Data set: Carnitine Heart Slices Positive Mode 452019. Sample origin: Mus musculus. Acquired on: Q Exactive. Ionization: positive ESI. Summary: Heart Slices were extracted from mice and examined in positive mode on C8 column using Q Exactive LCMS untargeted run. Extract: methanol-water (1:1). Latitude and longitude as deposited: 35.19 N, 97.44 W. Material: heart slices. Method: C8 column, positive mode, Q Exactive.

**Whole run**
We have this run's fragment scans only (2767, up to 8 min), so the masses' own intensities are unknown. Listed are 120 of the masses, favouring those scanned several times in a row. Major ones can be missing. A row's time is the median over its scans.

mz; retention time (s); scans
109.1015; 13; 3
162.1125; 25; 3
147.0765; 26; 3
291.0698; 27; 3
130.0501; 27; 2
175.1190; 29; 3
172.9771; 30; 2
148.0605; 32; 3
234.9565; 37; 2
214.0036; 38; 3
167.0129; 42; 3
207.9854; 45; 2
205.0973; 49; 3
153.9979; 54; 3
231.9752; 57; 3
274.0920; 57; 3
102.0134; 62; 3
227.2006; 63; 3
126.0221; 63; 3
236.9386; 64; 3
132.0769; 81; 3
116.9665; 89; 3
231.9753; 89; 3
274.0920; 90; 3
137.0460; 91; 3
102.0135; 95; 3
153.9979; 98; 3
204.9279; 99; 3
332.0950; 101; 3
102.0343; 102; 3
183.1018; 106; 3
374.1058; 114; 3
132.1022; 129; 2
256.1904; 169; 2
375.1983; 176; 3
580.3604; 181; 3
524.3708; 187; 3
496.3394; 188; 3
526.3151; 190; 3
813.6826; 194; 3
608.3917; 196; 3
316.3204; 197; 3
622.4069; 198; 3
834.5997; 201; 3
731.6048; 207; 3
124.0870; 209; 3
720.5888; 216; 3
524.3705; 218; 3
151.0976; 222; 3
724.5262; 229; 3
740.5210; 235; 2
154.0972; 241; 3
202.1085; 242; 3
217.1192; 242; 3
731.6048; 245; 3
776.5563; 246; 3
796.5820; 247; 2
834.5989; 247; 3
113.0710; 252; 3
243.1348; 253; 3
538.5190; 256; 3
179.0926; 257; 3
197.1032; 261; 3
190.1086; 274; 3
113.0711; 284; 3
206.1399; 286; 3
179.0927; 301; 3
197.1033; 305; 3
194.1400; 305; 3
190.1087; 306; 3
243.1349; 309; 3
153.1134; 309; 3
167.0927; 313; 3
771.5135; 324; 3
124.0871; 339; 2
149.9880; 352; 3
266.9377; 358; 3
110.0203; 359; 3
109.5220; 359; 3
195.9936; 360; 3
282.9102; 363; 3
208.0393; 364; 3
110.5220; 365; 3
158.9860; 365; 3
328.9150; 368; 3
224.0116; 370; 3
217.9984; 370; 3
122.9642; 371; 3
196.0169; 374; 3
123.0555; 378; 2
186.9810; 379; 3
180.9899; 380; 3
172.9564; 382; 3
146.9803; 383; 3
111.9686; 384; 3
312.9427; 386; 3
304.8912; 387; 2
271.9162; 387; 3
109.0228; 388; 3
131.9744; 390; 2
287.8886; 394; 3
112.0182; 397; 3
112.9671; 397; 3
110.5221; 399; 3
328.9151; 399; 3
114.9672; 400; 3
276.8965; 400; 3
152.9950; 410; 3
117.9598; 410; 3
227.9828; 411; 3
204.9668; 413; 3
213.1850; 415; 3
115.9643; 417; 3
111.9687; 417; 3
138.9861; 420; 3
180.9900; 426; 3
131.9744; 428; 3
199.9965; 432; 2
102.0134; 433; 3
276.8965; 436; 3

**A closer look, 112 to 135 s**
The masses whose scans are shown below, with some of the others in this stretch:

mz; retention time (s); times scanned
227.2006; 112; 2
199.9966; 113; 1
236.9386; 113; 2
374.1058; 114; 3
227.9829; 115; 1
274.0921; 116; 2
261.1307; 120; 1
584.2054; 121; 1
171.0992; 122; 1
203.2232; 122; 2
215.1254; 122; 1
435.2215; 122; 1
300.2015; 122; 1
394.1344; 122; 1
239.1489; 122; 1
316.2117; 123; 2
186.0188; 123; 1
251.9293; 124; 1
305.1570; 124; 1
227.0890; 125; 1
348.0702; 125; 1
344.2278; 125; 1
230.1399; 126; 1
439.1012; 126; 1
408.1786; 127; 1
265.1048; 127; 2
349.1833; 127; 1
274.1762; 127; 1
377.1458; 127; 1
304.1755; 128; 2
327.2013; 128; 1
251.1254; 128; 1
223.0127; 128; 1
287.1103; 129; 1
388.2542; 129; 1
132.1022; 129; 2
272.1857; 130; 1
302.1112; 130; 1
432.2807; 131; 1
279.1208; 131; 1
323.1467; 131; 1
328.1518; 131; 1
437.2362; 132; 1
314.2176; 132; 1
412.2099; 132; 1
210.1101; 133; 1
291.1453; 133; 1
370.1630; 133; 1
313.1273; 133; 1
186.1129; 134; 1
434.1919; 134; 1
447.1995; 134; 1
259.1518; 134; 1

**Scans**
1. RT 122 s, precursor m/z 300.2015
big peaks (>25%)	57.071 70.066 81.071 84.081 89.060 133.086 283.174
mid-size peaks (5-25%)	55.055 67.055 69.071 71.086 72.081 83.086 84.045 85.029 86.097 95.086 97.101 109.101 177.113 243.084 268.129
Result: Ion formula probably C12H30NO7+. This scan alone may not settle the call.
Peaks:
  133.086 = C6H13O3+
  109.101 = C8H13+
  97.101 = C7H13+
  95.086 = C7H11+
  89.060 = C4H9O2+
  85.029 = C4H5O2+
  83.086 = C6H11+
  81.071 = C6H9+
  71.086 = C5H11+
  69.071 = C5H9+
  67.055 = C5H7+
  57.071 = C4H9+
  55.055 = C4H7+

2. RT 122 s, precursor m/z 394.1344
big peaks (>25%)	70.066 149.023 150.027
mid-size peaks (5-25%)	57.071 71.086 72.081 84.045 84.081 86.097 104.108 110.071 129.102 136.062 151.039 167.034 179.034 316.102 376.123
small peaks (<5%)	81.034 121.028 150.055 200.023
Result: Likely formula C15H23NO11 ([M+H]+, ion C15H24NO11+). This scan alone may not settle the call.
Peaks:
  179.034 = C9H7O4+
  167.034 = C8H7O4+
  151.039 = C8H7O3+
  150.055 = C8H8NO2+
  149.023 = C8H5O3+
  121.028 = C7H5O2+
  104.108 = C5H14NO+
  86.097 = C5H12N+
  84.081 = C5H10N+
  84.045 = C4H6NO+
  81.034 = C5H5O+
  72.081 = C4H10N+
  71.086 = C5H11+
  70.066 = C4H8N+
  57.071 = C4H9+

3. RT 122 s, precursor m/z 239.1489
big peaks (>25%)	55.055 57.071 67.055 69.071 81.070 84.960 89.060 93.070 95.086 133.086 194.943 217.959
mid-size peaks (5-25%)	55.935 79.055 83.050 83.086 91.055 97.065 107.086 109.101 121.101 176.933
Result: Ion formula probably C10H23O6+.
Peaks:
  133.086 = C6H13O3+ loss of C4H10O3
  121.101 = C9H13+
  109.101 = C8H13+
  107.086 = C8H11+
  97.065 = C6H9O+
  95.086 = C7H11+
  93.070 = C7H9+
  91.055 = C7H7+
  89.060 = C4H9O2+ loss of C6H14O4
  83.086 = C6H11+
  83.050 = C5H7O+
  81.070 = C6H9+
  79.055 = C6H7+
  69.071 = C5H9+
  67.055 = C5H7+
  57.071 = C4H9+ loss of C6H14O6
  55.055 = C4H7+

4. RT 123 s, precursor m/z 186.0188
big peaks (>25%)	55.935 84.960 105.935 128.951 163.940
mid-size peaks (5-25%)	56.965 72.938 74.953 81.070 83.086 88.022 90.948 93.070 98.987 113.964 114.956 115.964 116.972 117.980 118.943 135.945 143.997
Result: Likely inorganic or metal-containing ion.

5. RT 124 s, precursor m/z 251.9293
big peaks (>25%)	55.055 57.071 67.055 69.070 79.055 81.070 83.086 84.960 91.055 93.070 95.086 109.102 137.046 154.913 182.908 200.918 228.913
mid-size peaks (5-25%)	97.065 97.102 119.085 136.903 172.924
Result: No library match. No formula scored well.

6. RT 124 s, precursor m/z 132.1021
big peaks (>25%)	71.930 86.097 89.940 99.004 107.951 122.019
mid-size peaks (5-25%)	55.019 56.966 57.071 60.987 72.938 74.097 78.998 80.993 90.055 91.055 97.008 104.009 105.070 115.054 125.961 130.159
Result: Likely formula C6H13NO2 ([M+H]+, ion C6H14NO2+). Much of the strong signal is not assigned to this ion.

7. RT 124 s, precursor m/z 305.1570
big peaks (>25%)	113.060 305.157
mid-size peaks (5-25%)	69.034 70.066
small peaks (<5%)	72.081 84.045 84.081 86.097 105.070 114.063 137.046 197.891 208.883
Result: Likely Hexaethylene glycol, OCCOCCOCCOCCOCCOCCO (C12H26O7, [M+Na]+). Another ion of the same compound would help confirm this.
Peaks:
  305.157 = C12H26NaO7+ precursor
  137.046 = C4H9O5+ loss of C8H17NaO2
  113.060 = C6H9O2+
  69.034 = C4H5O+

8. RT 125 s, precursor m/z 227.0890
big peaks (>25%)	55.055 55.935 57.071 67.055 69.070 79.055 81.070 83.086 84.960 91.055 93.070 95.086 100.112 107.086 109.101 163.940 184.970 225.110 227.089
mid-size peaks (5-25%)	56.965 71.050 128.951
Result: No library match. No formula scored well. By mass alone: 95.086 C7H11+, 91.055 C7H7+, 83.086 C6H11+, 81.070 C6H9+, 71.050 C4H7O+, 69.070 C5H9+, 67.055 C5H7+, 57.071 C4H9+, 55.055 C4H7+.

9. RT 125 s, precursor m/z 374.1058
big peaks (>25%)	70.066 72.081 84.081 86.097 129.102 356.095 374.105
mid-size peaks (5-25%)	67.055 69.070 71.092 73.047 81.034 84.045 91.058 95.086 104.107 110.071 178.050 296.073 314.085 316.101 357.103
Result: Likely formula C13H21NO10 ([M+Na]+, ion C13H21NNaO10+). This scan alone may not settle the call.
Chance of each structure for C13H21NO10 [M+Na]+:
  N-Acetyl-9-O-acetylneuraminic acid, CC(=O)NC1C(O)CC(O)(C(=O)O)OC1C(O)C(O)COC(C)=O: 0.15
  CC(=O)NC1C(OC(C)=O)CC(O)(C(=O)O)OC1C(O)C(O)CO: 0.13
  7-O-Acetyl-N-acetylneuraminic acid, CC(=O)NC1C(O)CC(O)(C(=O)O)OC1C(OC(C)=O)C(O)CO: 0.07
  CC(=O)NC1C(O)CC(O)(C(=O)O)OC1C(O)C(CO)OC(C)=O: 0.04
  something else: 0.61
Peaks:
  374.105 = C13H21NNaO10+ precursor
  356.095 = C13H19NNaO9+ loss of H2O
  316.101 = C11H19NNaO8+ loss of C2H2O2
  314.085 = C11H17NNaO8+ loss of C2H4O2
  178.050 = C9H8NO3+
  104.107 = C5H14NO+
  95.086 = C7H11+
  86.097 = C5H12N+
  84.081 = C5H10N+
  84.045 = C4H6NO+
  81.034 = C5H5O+
  72.081 = C4H10N+
  70.066 = C4H8N+
  69.070 = C5H9+
  67.055 = C5H7+

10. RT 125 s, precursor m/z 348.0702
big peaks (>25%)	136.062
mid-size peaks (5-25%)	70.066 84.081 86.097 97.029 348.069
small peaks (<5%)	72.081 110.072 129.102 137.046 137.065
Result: Likely adenosine 5'-monophosphate, Nc1ncnc2c1ncn2C1OC(COP(=O)(O)O)C(O)C1O (C10H14N5O7P, [M+H]+). Likely class: Purine nucleotides.
Chance of each structure for C10H14N5O7P [M+H]+:
  adenosine 5'-monophosphate, Nc1ncnc2c1ncn2C1OC(COP(=O)(O)O)C(O)C1O: 0.78
  2'-Adenylic acid, Nc1ncnc2c1ncn2C1OC(CO)C(O)C1OP(=O)(O)O: 0.03
  something else: 0.19
Peaks:
  348.069 = C10H15N5O7P+ precursor
  110.072 = C5H8N3+
  97.029 = C5H5O2+
  86.097 = C5H12N+
  84.081 = C5H10N+
  70.066 = C4H8N+

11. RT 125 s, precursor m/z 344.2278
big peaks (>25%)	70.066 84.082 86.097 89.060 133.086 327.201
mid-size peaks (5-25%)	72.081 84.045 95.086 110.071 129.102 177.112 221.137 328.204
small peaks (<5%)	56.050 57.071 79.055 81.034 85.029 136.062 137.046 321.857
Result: The ion is C14H34NO8+. Likely class: Organooxygen compounds. This scan alone may not settle the call.
Peaks:
  327.201 = C14H31O8+ loss of NH3
  177.112 = C8H17O4+
  133.086 = C6H13O3+
  95.086 = C7H11+
  89.060 = C4H9O2+
  85.029 = C4H5O2+
  81.034 = C5H5O+
  79.055 = C6H7+
  57.071 = C4H9+

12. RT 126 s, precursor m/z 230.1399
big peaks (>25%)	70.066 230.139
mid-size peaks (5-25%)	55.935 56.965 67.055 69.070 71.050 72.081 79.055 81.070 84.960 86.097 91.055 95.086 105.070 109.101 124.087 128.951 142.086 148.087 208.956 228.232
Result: Ion formula probably C11H20NO4+.
Peaks:
  230.139 = C11H20NO4+ precursor
  142.086 = C7H12NO2+ loss of C4H8O2
  109.101 = C8H13+ loss of C3H7NO4
  105.070 = C8H9+
  95.086 = C7H11+ loss of C4H9NO4
  91.055 = C7H7+
  86.097 = C5H12N+ loss of C6H8O4
  81.070 = C6H9+ loss of C5H11NO4
  79.055 = C6H7+ loss of C5H13NO4
  72.081 = C4H10N+ loss of C7H10O4
  71.050 = C4H7O+ loss of C7H13NO3
  70.066 = C4H8N+ loss of C7H12O4
  69.070 = C5H9+ loss of C6H11NO4
  67.055 = C5H7+ loss of C6H13NO4

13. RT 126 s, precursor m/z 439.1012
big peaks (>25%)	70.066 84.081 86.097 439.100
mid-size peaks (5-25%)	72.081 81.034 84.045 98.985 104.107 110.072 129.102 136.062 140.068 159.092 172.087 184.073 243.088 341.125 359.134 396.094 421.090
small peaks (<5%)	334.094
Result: Ion formula probably C17H20N4O8P+.
Chance of each structure for C17H19N4O8P [M+H]+:
  Cc1cc2nc3c(O)nc(=O)nc-3n(CC(O)C(O)C3COP(=O)(O)O3)c2cc1C: 0.48
  something else: 0.52
Peaks:
  439.100 = C17H20N4O8P+ precursor
  421.090 = C17H18N4O7P+ loss of H2O
  341.125 = C17H17N4O4+ loss of H3PO4
  243.088 = C12H11N4O2+ loss of C5H9O6P
  172.087 = C10H10N3+
  159.092 = C10H11N2+
  136.062 = C4H10NO4+
  129.102 = C6H13N2O+
  110.072 = C5H8N3+
  104.107 = C5H14NO+
  98.985 = H4O4P+
  86.097 = C5H12N+
  84.081 = C5H10N+
  84.045 = C4H6NO+
  81.034 = C5H5O+
  72.081 = C4H10N+
  70.066 = C4H8N+

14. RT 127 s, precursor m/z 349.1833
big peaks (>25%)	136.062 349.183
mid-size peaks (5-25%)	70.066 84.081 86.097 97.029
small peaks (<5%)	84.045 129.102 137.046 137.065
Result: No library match. No formula scored well. By mass alone: 97.029 C5H5O2+, 86.097 C5H12N+, 84.081 C5H10N+, 70.066 C4H8N+.

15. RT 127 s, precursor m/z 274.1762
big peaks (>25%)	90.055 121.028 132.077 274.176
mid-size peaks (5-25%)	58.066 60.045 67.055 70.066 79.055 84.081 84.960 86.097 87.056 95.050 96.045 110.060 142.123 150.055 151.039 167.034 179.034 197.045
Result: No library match. No formula scored well. By mass alone: 96.045 C5H6NO+, 95.050 C6H7O+, 90.055 C3H8NO2+, 87.056 C3H7N2O+, 86.097 C5H12N+, 84.081 C5H10N+, 79.055 C6H7+, 70.066 C4H8N+, 67.055 C5H7+, 60.045 C2H6NO+, 58.066 C3H8N+.

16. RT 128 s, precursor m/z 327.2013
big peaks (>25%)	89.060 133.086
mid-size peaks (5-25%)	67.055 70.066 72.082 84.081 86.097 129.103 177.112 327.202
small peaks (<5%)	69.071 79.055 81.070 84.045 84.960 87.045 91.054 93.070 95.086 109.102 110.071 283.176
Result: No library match. No formula scored well. By mass alone: 129.103 C6H13N2O+, 89.060 C4H9O2+, 86.097 C5H12N+, 84.081 C5H10N+, 72.082 C4H10N+, 70.066 C4H8N+, 67.055 C5H7+.

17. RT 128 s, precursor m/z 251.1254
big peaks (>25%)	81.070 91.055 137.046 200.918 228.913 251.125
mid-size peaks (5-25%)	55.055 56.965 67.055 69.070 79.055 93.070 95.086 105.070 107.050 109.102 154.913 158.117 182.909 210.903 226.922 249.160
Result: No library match. No formula scored well. By mass alone: 109.102 C8H13+, 95.086 C7H11+, 93.070 C7H9+, 81.070 C6H9+, 79.055 C6H7+, 69.070 C5H9+, 67.055 C5H7+, 55.055 C4H7+.

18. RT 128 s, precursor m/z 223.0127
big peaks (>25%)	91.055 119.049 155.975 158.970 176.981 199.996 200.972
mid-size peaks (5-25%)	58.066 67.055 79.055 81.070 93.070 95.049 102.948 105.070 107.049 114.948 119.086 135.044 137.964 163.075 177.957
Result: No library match. No formula scored well. Neutral losses: C2H7N to 177.957. By mass alone: 58.066 C3H8N+.

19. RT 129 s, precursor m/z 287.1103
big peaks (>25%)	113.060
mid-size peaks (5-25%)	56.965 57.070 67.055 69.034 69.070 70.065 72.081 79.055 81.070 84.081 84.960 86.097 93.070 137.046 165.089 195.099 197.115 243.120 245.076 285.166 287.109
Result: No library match. No formula scored well. By mass alone: 113.060 C6H9O2+, 93.070 C7H9+, 86.097 C5H12N+, 84.081 C5H10N+, 81.070 C6H9+, 79.055 C6H7+, 72.081 C4H10N+, 70.065 C4H8N+, 69.070 C5H9+, 69.034 C4H5O+, 67.055 C5H7+, 57.070 C4H9+.

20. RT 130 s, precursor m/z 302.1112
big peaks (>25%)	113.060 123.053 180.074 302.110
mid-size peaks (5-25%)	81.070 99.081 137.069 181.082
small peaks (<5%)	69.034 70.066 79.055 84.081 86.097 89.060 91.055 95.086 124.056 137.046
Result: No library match. No formula scored well. By mass alone: 113.060 C6H9O2+, 99.081 C6H11O+, 81.070 C6H9+.

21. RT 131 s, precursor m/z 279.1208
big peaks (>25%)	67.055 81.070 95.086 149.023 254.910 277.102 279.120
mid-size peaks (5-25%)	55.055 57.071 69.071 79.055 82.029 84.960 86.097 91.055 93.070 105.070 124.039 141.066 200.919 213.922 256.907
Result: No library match. No formula scored well. By mass alone: 141.066 C6H9N2O2+, 105.070 C8H9+, 95.086 C7H11+, 93.070 C7H9+, 91.055 C7H7+, 86.097 C5H12N+, 82.029 C4H4NO+, 81.070 C6H9+, 79.055 C6H7+, 69.071 C5H9+, 67.055 C5H7+, 57.071 C4H9+, 55.055 C4H7+.

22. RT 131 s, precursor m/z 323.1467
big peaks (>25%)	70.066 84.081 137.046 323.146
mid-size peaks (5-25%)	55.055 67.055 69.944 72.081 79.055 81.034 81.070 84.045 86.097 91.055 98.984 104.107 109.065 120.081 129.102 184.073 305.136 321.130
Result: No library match. No formula scored well. By mass alone: 120.081 C8H10N+, 109.065 C7H9O+, 104.107 C5H14NO+, 91.055 C7H7+, 86.097 C5H12N+, 84.081 C5H10N+, 84.045 C4H6NO+, 81.070 C6H9+, 81.034 C5H5O+, 79.055 C6H7+, 72.081 C4H10N+, 70.066 C4H8N+, 67.055 C5H7+, 55.055 C4H7+.

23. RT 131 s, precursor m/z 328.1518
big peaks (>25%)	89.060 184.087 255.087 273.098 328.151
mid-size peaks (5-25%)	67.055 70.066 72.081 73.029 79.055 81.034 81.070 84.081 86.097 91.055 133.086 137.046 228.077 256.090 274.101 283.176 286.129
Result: Ion formula probably C12H27NO7P+. This spectrum alone may not be enough to confirm it.
Peaks:
  328.151 = C12H27NO7P+ precursor
  133.086 = C6H13O3+ loss of C6H14NO4P
  91.055 = C7H7+
  89.060 = C4H9O2+
  86.097 = C5H12N+
  84.081 = C5H10N+
  81.070 = C6H9+
  81.034 = C5H5O+
  79.055 = C6H7+
  73.029 = C3H5O2+
  72.081 = C4H10N+
  70.066 = C4H8N+
  67.055 = C5H7+

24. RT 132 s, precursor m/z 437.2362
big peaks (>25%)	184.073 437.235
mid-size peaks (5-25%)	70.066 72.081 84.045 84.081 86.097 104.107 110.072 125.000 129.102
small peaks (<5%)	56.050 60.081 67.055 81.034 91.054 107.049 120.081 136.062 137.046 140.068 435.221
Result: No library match. No formula scored well. By mass alone: 137.046 C5H5N4O+, 120.081 C8H10N+, 110.072 C5H8N3+, 107.049 C7H7O+, 104.107 C5H14NO+, 91.054 C7H7+, 86.097 C5H12N+, 84.081 C5H10N+, 84.045 C4H6NO+, 81.034 C5H5O+, 72.081 C4H10N+, 70.066 C4H8N+, 67.055 C5H7+, 60.081 C3H10N+, 56.050 C3H6N+.

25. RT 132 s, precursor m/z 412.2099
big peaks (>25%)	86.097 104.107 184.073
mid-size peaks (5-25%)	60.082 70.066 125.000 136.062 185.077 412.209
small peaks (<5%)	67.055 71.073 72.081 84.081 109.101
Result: Tentatively the lipid LPC 9:1;O (C17H34NO8P, [M+H]+).
Peaks:
  412.209 = C17H35NO8P+ precursor
  184.073 = C5H15NO4P+
  136.062 = C4H10NO4+
  125.000 = C2H6O4P+
  104.107 = C5H14NO+
  86.097 = C5H12N+
  70.066 = C4H8N+
  60.082 = C3H10N+

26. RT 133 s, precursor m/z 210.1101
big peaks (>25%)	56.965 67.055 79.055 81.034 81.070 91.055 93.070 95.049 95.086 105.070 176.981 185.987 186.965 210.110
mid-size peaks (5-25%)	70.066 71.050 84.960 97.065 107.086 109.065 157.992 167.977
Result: Likely formula C9H17NO3 ([M+Na]+, ion C9H17NNaO3+). Likely class: Fatty Acyls. Another ion of the same compound would help confirm this.
Peaks:
  210.110 = C9H17NNaO3+ precursor
  109.065 = C7H9O+
  107.086 = C8H11+
  105.070 = C8H9+
  97.065 = C6H9O+ loss of C3H8NNaO2
  95.086 = C7H11+ loss of C2H6NNaO3
  95.049 = C6H7O+
  93.070 = C7H9+
  91.055 = C7H7+
  81.070 = C6H9+ loss of C3H8NNaO3
  81.034 = C5H5O+
  79.055 = C6H7+
  71.050 = C4H7O+ loss of C5H10NNaO2
  70.066 = C4H8N+ loss of C5H9NaO3
  67.055 = C5H7+ loss of C4H10NNaO3

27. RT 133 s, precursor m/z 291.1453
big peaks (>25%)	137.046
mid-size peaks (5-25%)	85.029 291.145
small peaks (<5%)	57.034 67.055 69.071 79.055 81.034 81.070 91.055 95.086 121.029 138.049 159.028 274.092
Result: Ion formula probably C14H19N4O3+. This spectrum alone may not be enough to confirm it.
Chance of each structure for C14H18N4O3 [M+H]+:
  N=C(N)NCC(O)CC(=O)NC(=O)C=Cc1ccccc1 (in silico): 0.11
  something else: 0.89
Peaks:
  291.145 = C14H19N4O3+ precursor
  137.046 = C5H5N4O+ loss of C9H14O2
  85.029 = C4H5O2+

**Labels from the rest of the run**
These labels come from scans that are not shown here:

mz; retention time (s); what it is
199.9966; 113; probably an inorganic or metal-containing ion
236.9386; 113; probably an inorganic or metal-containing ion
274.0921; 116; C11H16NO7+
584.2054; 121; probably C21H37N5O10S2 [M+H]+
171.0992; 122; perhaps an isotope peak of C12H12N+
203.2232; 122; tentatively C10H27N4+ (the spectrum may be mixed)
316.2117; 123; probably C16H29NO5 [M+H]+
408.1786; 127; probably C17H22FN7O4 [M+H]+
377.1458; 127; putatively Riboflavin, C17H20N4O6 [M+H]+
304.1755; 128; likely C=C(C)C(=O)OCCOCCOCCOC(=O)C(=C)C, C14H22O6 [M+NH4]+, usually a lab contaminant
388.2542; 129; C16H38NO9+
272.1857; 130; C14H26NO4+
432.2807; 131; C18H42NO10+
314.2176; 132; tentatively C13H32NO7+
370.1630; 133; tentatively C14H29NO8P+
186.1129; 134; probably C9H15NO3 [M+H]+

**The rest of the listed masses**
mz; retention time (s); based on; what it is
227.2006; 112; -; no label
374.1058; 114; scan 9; probably C13H21NO10 [M+Na]+
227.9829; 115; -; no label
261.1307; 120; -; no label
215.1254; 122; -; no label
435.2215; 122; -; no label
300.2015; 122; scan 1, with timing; probably [M+NH4]+ of the molecule that gives 305.1570 (likely Hexaethylene glycol), usually a lab contaminant
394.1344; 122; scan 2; probably C15H23NO11 [M+H]+
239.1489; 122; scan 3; tentatively C10H23O6+
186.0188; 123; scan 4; probably an inorganic or metal-containing ion
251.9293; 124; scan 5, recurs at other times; no label (perhaps background, or a peak's tail)
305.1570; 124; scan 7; likely Hexaethylene glycol, C12H26O7 [M+Na]+, usually a lab contaminant
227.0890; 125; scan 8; no label
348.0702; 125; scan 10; likely adenosine 5'-monophosphate, C10H14N5O7P [M+H]+
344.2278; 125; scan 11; probably C14H34NO8+
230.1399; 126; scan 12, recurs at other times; tentatively C11H20NO4+ (perhaps background, or a peak's tail)
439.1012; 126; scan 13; tentatively C17H20N4O8P+
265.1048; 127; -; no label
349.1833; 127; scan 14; no label
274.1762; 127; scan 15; no label
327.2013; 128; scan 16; no label
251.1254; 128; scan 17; no label
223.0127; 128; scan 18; no label
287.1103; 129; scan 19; no label
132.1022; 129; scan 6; probably C6H13NO2 [M+H]+ (the spectrum may be mixed)
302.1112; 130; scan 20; no label
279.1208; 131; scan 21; no label
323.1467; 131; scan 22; no label
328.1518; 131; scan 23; tentatively C12H27NO7P+
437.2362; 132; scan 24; no label
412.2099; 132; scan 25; tentatively LPC 9:1;O, C17H34NO8P [M+H]+
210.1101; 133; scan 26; probably C9H17NO3 [M+Na]+
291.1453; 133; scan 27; tentatively C14H19N4O3+
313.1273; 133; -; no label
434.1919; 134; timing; probably [M+Na]+ of the molecule that gives 412.2099 (tentatively LPC 9:1;O)
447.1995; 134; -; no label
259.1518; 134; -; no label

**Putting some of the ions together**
- At 124 s, 2 masses probably come from one molecule, likely Hexaethylene glycol (C12H26O7), usually a lab contaminant: 305.1570 [M+Na]+ and 300.2015 [M+NH4]+.
- At 132 s, 2 masses probably come from one molecule, tentatively LPC 9:1;O (C17H34NO8P): 412.2099 [M+H]+ and 434.1919 [M+Na]+.